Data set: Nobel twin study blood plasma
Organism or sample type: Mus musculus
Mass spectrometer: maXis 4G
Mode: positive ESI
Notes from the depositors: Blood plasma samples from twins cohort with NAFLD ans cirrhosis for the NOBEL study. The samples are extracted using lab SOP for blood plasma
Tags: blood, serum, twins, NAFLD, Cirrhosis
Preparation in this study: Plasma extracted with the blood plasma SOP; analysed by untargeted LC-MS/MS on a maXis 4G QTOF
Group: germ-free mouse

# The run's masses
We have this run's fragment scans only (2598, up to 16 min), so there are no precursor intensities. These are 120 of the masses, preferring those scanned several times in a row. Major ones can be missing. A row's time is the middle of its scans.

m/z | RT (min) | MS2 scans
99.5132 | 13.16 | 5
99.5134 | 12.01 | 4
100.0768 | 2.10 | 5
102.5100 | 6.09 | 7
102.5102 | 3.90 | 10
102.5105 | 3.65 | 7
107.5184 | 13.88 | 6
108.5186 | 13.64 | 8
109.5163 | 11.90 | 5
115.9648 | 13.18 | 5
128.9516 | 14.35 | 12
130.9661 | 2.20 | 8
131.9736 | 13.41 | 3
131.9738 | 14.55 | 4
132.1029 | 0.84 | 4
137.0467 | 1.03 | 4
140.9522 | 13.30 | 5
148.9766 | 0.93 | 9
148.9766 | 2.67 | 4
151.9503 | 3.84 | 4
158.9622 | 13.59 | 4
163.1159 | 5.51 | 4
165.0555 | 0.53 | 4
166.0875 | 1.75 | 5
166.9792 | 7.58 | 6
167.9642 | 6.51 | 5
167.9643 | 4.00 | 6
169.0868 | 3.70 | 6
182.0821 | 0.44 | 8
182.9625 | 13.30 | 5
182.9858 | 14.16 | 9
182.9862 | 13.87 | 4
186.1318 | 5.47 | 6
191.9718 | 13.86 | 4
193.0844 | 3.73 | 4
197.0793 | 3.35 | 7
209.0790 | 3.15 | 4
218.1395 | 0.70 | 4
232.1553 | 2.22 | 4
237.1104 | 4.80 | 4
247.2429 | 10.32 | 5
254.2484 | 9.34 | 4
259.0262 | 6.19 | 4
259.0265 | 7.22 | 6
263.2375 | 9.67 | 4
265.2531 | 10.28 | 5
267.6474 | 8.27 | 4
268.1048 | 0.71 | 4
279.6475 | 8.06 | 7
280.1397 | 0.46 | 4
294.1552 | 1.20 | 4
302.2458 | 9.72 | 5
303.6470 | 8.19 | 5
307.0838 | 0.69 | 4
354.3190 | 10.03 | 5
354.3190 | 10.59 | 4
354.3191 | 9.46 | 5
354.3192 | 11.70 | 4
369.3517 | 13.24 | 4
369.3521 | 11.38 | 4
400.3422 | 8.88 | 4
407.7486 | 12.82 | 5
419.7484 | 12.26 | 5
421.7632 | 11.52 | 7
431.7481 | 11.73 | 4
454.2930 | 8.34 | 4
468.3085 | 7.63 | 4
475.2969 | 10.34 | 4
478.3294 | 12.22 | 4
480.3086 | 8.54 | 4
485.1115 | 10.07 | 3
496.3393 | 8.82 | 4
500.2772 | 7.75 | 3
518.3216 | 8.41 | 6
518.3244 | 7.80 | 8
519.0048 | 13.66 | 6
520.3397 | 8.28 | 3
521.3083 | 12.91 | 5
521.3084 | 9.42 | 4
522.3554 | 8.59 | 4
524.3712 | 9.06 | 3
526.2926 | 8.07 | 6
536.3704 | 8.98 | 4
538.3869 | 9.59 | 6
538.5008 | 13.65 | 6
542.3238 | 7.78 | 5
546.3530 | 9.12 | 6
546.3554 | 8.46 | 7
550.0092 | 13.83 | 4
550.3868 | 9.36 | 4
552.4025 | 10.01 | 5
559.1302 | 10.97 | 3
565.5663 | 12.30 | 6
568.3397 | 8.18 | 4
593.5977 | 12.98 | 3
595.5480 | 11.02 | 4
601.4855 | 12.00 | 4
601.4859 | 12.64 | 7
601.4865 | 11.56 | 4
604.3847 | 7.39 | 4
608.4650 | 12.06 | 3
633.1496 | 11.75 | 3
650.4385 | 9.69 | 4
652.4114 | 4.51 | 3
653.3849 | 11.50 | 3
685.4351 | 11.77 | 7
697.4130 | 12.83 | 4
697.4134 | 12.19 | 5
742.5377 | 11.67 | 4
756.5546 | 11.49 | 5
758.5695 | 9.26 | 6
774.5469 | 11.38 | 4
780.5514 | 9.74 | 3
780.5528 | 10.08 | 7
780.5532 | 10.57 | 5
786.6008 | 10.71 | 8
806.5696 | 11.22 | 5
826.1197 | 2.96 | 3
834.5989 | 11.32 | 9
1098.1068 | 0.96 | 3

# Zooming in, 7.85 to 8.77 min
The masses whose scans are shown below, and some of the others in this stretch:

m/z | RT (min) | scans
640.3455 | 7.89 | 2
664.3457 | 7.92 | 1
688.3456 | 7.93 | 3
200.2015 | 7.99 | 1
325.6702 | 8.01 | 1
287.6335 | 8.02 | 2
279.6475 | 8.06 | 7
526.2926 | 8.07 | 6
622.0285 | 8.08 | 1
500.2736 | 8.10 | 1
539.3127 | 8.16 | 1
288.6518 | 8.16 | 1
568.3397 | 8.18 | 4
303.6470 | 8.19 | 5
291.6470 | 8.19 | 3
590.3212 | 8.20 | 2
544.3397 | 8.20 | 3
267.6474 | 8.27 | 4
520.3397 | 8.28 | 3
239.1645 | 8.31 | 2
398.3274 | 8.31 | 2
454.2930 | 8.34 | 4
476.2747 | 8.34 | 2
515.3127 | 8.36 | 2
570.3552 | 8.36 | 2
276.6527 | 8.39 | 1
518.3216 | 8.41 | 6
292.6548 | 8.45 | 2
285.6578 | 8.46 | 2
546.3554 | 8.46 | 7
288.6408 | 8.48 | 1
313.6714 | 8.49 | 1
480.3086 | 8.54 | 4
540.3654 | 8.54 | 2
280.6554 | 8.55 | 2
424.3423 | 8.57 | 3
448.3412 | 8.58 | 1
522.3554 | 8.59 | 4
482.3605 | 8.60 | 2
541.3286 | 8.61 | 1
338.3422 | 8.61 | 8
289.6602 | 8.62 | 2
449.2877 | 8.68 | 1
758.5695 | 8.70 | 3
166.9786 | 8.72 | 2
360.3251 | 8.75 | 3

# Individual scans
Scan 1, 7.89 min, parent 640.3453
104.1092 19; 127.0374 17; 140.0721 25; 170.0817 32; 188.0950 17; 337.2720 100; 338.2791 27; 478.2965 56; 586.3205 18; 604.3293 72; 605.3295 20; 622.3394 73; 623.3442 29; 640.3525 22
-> Mass differences fit H2O to 622.3394, 2 H2O to 604.3293, C6H10O5 to 478.2965. No confident formula. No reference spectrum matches.

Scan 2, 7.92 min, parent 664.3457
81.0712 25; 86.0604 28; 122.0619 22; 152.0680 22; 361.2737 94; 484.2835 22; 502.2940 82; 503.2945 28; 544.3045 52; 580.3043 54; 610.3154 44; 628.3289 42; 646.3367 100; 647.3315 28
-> Mass differences fit H2O to 646.3367, 2 H2O to 628.3289, 3 H2O to 610.3154, C6H10O5 to 502.2940. Tentative formulas, best first: C36H51NNaO9+ 0.71. If right, neutral C36H51NO9, [M+Na]+. Under C36H51NNaO9+: fragment formulas: 646.3367 C36H49NNaO8+, 544.3045 C32H43NNaO5+, 502.2940 C30H41NNaO4+, 484.2835 C30H39NNaO3+, 152.0680 C6H11NNaO2+, 86.0604 C4H8NO+, 81.0712 C6H9+. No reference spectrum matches.

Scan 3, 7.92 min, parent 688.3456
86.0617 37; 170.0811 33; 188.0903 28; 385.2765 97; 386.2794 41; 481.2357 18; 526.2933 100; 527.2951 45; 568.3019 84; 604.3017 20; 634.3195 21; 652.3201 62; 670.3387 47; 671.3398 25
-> Formula only (level 4): ion C41H48F2NO6+; adduct uncertain.
Annotated peaks:
170.0811 C8H12NO3+
188.0903 C9H12F2NO+
481.2357 C33H31F2O+
634.3195 C41H42F2NO3+ (3 H2O lost)
652.3201 C41H45FO6+•
670.3387 C41H46F2NO5+ (H2O lost)

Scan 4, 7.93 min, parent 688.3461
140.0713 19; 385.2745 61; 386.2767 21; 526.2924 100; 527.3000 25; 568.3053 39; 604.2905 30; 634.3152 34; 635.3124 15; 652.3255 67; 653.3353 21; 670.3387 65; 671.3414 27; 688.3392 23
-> Level 4: C41H48F2NO6+.
Annotated peaks:
140.0713 C7H10NO2+
634.3152 C41H42F2NO3+ (3 H2O lost)
635.3124 C37H43F2NO6+•
652.3255 C41H44F2NO4+ (2 H2O lost)
653.3353 C41H45F2NO4+•
670.3387 C41H46F2NO5+ (H2O lost)

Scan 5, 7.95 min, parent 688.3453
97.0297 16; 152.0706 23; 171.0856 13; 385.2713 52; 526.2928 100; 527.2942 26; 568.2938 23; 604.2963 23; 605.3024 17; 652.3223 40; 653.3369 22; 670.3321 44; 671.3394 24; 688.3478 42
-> Formula C34H44F3N7O5 ([M+H]+), rings plus double bonds: 15. No structure assigned.
Annotated peaks:
171.0856 C4H10F3N4+
526.2928 C28H35F3N7+
604.2963 C33H38F2N6O3+•
652.3223 C34H41F3N7O3+ (2 H2O lost)
653.3369 C34H42F3N7O3+•
670.3321 C34H43F3N7O4+ (H2O lost)
688.3478 C34H45F3N7O5+ (precursor)

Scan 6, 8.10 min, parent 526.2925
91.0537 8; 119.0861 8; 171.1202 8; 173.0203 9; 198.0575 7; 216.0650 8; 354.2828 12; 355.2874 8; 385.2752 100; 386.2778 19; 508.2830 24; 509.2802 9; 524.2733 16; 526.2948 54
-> Lipid: LPE 22:6 (C27H44NO7P, [M+H]+).
Annotated peaks:
119.0861 C9H11+
216.0650 C5H15NO6P+
354.2828 C24H36NO+
355.2874 C21H39O4+
385.2752 C25H37O3+
508.2830 C27H43NO6P+ (H2O lost)
526.2948 C27H45NO7P+ (precursor)

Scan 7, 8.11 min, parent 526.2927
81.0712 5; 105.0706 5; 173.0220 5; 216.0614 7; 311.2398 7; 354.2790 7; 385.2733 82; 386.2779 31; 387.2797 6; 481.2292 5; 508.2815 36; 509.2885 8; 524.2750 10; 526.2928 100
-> Lipid: LPE 22:6 (C27H44NO7P, [M+H]+).
Annotated peaks:
81.0712 C6H9+
105.0706 C8H9+
173.0220 C3H10O6P+
311.2398 C22H31O+
526.2928 C27H45NO7P+ (precursor)

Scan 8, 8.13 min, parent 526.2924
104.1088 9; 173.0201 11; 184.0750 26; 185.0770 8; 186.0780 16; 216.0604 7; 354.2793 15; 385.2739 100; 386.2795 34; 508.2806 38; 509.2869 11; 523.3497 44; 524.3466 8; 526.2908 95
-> Level 4: C27H45NO7P+.
Annotated peaks:
184.0750 C5H15NO4P+
186.0780 C8H12NO4+
526.2908 C27H45NO7P+ (precursor)

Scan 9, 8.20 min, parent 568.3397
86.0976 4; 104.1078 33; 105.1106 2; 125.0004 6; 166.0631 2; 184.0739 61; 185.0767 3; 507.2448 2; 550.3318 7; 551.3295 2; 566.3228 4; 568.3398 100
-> Lipid: LPC 22:6 (C30H50NO7P, [M+H]+).
Annotated peaks:
86.0976 C5H12N+
104.1078 C5H14NO+
125.0004 C2H6O4P+
184.0739 C5H15NO4P+
550.3318 C30H49NO6P+ (H2O lost)
568.3398 C30H51NO7P+ (precursor)

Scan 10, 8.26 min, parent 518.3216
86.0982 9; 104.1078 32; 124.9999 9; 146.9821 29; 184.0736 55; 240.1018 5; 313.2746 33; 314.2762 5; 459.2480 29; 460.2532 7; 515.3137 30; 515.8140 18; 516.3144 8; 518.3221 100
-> Ion formula C24H50NNaO7P+; adduct and structure open. Estimated probability 1.00.
Annotated peaks:
104.1078 C5H14NO+
146.9821 C2H5NaO4P+
313.2746 C19H37O3+
459.2480 C21H41NaO7P+ (C3H9N lost)
518.3221 C24H50NNaO7P+ (precursor)

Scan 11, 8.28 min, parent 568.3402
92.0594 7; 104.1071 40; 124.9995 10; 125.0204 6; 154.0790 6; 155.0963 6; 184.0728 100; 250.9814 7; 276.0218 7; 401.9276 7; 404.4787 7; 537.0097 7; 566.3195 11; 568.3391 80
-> LPC 22:6, C30H50NO7P, [M+H]+; lysophosphatidylcholine by its class-specific fragments.
Annotated peaks:
104.1071 C5H14NO+
124.9995 C2H6O4P+
568.3391 C30H51NO7P+ (precursor)

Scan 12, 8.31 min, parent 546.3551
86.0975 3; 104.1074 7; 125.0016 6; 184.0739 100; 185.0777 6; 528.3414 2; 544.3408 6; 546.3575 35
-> Level 3: LPC 20:3 | C28H52NO7P | [M+H]+. The chain is known only by its carbons and double bonds.
Annotated peaks:
104.1074 C5H14NO+
184.0739 C5H15NO4P+
546.3575 C28H53NO7P+ (precursor)

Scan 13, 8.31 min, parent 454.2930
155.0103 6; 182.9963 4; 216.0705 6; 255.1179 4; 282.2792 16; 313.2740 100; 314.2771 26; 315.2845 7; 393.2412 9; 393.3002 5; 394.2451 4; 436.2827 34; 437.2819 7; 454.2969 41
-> Fragments are those of a lysophosphatidylethanolamine. Mass fits LPE 16:0, C21H44NO7P, as [M+H]+.
Annotated peaks:
155.0103 C3H8O5P+
282.2792 C18H36NO+
313.2740 C19H37O3+
393.2412 C19H38O6P+ (C2H7NO lost)
436.2827 C21H43NO6P+ (H2O lost)
454.2969 C21H45NO7P+ (precursor)

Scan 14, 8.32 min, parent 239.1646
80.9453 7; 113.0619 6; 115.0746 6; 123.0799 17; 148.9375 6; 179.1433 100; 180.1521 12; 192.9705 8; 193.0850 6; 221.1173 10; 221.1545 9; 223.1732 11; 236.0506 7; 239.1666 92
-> Ion formula C14H23O3+; adduct and structure open. Estimated probability 0.91.
Annotated peaks:
179.1433 C12H19O+ (C2H4O2 lost)
221.1545 C14H21O2+ (H2O lost)
239.1666 C14H23O3+ (precursor)

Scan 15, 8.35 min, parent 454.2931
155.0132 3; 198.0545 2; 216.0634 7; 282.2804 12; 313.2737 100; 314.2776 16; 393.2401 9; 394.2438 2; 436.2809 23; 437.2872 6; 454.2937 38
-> Fragments are those of a lysophosphatidylethanolamine. Mass fits LPE 16:0, C21H44NO7P, as [M+H]+.
Annotated peaks:
216.0634 C5H15NO6P+
282.2804 C18H36NO+
313.2737 C19H37O3+
393.2401 C19H38O6P+ (C2H7NO lost)
454.2937 C21H45NO7P+ (precursor)

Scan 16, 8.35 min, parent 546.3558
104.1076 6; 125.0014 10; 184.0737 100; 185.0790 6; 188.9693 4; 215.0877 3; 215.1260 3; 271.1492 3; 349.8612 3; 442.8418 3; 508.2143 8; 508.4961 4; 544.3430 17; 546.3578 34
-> LPC 20:3, C28H52NO7P, [M+H]+; lysophosphatidylcholine by its class-specific fragments. Double-bond position and branching are not determined.
Annotated peaks:
104.1076 C5H14NO+
125.0014 C2H6O4P+
184.0737 C5H15NO4P+
546.3578 C28H53NO7P+ (precursor)

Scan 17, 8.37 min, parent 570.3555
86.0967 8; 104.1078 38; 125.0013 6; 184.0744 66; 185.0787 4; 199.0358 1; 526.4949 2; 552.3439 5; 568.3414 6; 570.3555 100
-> LPC 22:5, C30H52NO7P, [M+H]+; lysophosphatidylcholine by its class-specific fragments.
Annotated peaks:
86.0967 C5H12N+
104.1078 C5H14NO+
125.0013 C2H6O4P+
184.0744 C5H15NO4P+
570.3555 C30H53NO7P+ (precursor)

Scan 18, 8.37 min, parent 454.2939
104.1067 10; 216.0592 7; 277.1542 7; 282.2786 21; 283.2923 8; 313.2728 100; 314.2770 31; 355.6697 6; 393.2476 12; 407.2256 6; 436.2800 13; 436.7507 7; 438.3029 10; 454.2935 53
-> Lipid: LPE 16:0 (C21H44NO7P, [M+H]+).

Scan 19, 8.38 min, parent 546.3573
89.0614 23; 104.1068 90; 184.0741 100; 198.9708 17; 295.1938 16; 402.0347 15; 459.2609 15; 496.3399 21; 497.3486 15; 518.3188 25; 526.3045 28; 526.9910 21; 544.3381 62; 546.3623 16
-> lysophosphatidylcholine; LPC 20:3; C28H52NO7P; [M+H]+.
Annotated peaks:
104.1068 C5H14NO+
184.0741 C5H15NO4P+
496.3399 C24H51NO7P+ (C4H2 lost)
546.3623 C28H53NO7P+ (precursor)

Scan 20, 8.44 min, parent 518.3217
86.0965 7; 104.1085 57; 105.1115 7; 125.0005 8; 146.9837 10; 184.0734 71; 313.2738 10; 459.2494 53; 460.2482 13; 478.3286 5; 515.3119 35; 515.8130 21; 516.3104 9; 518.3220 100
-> Ion formula C24H50NNaO7P+; adduct and structure open. Estimated probability 1.00.
Annotated peaks:
86.0965 C5H12N+
104.1085 C5H14NO+
313.2738 C19H37O3+
459.2494 C21H41NaO7P+ (C3H9N lost)
460.2482 C20H40NNaO7P+ (C4H10 lost)
518.3220 C24H50NNaO7P+ (precursor)

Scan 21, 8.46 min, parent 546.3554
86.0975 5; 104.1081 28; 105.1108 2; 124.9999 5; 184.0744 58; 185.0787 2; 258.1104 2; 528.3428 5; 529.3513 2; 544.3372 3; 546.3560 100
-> LPC 20:3, C28H52NO7P, [M+H]+; lysophosphatidylcholine by its class-specific fragments. The chain is known only by its carbons and double bonds.
Annotated peaks:
86.0975 C5H12N+
104.1081 C5H14NO+
124.9999 C2H6O4P+
184.0744 C5H15NO4P+
546.3560 C28H53NO7P+ (precursor)

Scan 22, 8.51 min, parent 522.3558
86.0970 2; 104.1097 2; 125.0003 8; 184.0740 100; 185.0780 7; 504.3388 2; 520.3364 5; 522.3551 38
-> Ion formula C26H53NO7P+; adduct and structure open. Estimated probability 1.00. Likely class: Glycerophospholipids.
Annotated peaks:
125.0003 C2H6O4P+
184.0740 C5H15NO4P+
522.3551 C26H53NO7P+ (precursor)

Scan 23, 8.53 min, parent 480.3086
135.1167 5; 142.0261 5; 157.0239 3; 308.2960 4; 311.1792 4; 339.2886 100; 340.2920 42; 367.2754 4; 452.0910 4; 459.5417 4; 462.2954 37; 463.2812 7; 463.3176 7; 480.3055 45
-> Level 3: LPE 18:1 | C23H46NO7P | [M+H]+.
Annotated peaks:
135.1167 C10H15+
308.2960 C20H38NO+
480.3055 C23H47NO7P+ (precursor)

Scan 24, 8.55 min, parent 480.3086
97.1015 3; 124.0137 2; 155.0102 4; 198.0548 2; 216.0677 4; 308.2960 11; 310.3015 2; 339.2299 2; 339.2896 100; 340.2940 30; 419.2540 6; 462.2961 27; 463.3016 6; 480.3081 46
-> lysophosphatidylethanolamine; LPE 18:1; C23H46NO7P; [M+H]+. The chain is known only by its carbons and double bonds.
Annotated peaks:
308.2960 C20H38NO+
339.2896 C21H39O3+
480.3081 C23H47NO7P+ (precursor)

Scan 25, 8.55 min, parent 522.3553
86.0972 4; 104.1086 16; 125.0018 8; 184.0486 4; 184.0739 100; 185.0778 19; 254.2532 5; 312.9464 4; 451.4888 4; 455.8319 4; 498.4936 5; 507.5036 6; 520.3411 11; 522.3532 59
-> lysophosphatidylcholine; LPC 18:1; C26H52NO7P; [M+H]+. Double-bond position and branching are not determined.
Annotated peaks:
86.0972 C5H12N+
184.0739 C5H15NO4P+
522.3532 C26H53NO7P+ (precursor)

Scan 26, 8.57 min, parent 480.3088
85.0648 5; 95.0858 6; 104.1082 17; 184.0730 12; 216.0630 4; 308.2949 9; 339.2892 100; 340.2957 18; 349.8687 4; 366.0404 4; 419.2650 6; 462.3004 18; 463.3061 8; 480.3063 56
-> Precursor ion composition C23H47NO7P+; no structure assigned.
Annotated peaks:
85.0648 C5H9O+
95.0858 C7H11+
104.1082 C5H14NO+
216.0630 C5H15NO6P+
308.2949 C20H38NO+
339.2892 C21H39O3+
462.3004 C23H45NO6P+ (H2O lost)
480.3063 C23H47NO7P+ (precursor)

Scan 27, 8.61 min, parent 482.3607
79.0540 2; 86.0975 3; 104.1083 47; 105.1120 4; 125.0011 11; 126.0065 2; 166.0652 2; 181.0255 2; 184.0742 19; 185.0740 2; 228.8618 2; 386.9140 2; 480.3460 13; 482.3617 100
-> C24H52NO6P, [M+H]+: LPC O-16:0 or an isomer (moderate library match).
Annotated peaks:
86.0975 C5H12N+
104.1083 C5H14NO+
125.0011 C2H6O4P+
184.0742 C5H15NO4P+
482.3617 C24H53NO6P+ (precursor)

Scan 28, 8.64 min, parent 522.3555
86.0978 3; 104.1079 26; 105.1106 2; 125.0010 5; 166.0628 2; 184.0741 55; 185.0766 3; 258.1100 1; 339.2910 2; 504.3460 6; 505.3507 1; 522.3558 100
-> Lipid: LPC 18:1 (C26H52NO7P, [M+H]+).
Annotated peaks:
86.0978 C5H12N+
104.1079 C5H14NO+
125.0010 C2H6O4P+
184.0741 C5H15NO4P+
504.3460 C26H51NO6P+ (H2O lost)
522.3558 C26H53NO7P+ (precursor)

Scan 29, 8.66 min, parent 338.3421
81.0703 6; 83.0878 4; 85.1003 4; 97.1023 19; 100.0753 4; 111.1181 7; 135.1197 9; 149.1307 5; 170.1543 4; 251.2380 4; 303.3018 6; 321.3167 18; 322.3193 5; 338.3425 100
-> C22H44NO+; most likely C22H43NO as [M+H]+. No structure assigned. Estimated probability 0.95.
Annotated peaks:
81.0703 C6H9+
97.1023 C7H13+
100.0753 C5H10NO+
111.1181 C8H15+
170.1543 C10H20NO+
251.2380 C17H31O+ (C5H13N lost)
321.3167 C22H41O+ (NH3 lost)
338.3425 C22H44NO+ (precursor)

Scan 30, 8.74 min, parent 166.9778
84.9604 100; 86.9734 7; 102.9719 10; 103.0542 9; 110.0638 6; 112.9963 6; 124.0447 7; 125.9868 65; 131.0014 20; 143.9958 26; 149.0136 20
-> Probably not a sample metabolite as such: iron adduct ion, FeC6H7O2+. Estimated probability 0.90.

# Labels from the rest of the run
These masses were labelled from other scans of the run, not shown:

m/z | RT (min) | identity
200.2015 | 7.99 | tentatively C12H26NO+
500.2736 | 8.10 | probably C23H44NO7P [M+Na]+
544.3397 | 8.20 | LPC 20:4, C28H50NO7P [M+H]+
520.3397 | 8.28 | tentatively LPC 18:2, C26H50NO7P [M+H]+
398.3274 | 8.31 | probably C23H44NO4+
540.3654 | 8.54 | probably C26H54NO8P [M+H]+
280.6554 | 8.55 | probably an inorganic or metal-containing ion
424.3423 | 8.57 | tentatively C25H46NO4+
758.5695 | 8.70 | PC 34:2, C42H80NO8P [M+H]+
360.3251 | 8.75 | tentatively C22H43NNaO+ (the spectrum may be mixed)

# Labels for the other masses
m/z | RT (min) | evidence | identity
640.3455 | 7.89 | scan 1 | unknown
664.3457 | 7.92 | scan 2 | unknown
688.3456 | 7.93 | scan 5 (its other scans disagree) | probably C34H44F3N7O5 [M+H]+
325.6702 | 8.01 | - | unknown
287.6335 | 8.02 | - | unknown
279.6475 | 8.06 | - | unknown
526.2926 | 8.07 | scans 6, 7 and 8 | LPE 22:6, C27H44NO7P [M+H]+
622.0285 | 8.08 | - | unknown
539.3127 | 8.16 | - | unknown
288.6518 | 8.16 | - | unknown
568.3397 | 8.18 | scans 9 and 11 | LPC 22:6, C30H50NO7P [M+H]+
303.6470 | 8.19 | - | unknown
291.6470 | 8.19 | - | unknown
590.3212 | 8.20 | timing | probably [M+Na]+ of the molecule that gives 568.3397 (LPC 22:6)
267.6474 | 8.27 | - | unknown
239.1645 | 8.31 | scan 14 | C14H23O3+
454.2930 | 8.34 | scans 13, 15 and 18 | LPE 16:0, C21H44NO7P [M+H]+
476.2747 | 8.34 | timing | probably [M+Na]+ of the molecule that gives 454.2930 (LPE 16:0)
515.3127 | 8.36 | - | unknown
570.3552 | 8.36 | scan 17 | LPC 22:5, C30H52NO7P [M+H]+
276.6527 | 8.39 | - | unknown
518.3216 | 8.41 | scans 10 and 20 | C24H50NNaO7P+
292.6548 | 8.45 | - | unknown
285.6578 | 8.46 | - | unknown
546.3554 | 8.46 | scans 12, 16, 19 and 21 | LPC 20:3, C28H52NO7P [M+H]+
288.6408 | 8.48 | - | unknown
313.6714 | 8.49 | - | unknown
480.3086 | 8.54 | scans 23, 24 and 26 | LPE 18:1, C23H46NO7P [M+H]+
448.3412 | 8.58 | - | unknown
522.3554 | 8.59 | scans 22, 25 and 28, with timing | LPC 18:1, C26H52NO7P [M+H]+, though it may just be [M+H-H2O]+ of the molecule that gives 540.3654 (C26H54NO8P)
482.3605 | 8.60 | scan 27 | tentatively LPC O-16:0 or an isomer, C24H52NO6P [M+H]+
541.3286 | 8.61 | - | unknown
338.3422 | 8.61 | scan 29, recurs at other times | probably C22H43NO [M+H]+ (perhaps background, or a peak's tail)
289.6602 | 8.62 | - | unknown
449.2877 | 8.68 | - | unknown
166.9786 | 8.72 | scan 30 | probably an iron adduct ion

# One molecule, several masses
- At 8.18 min, 2 masses probably come from one molecule, LPC 22:6 (C30H50NO7P): 568.3397 [M+H]+ and 590.3212 [M+Na]+.
- At 8.34 min, 2 masses probably come from one molecule, LPE 16:0 (C21H44NO7P): 454.2930 [M+H]+ and 476.2747 [M+Na]+.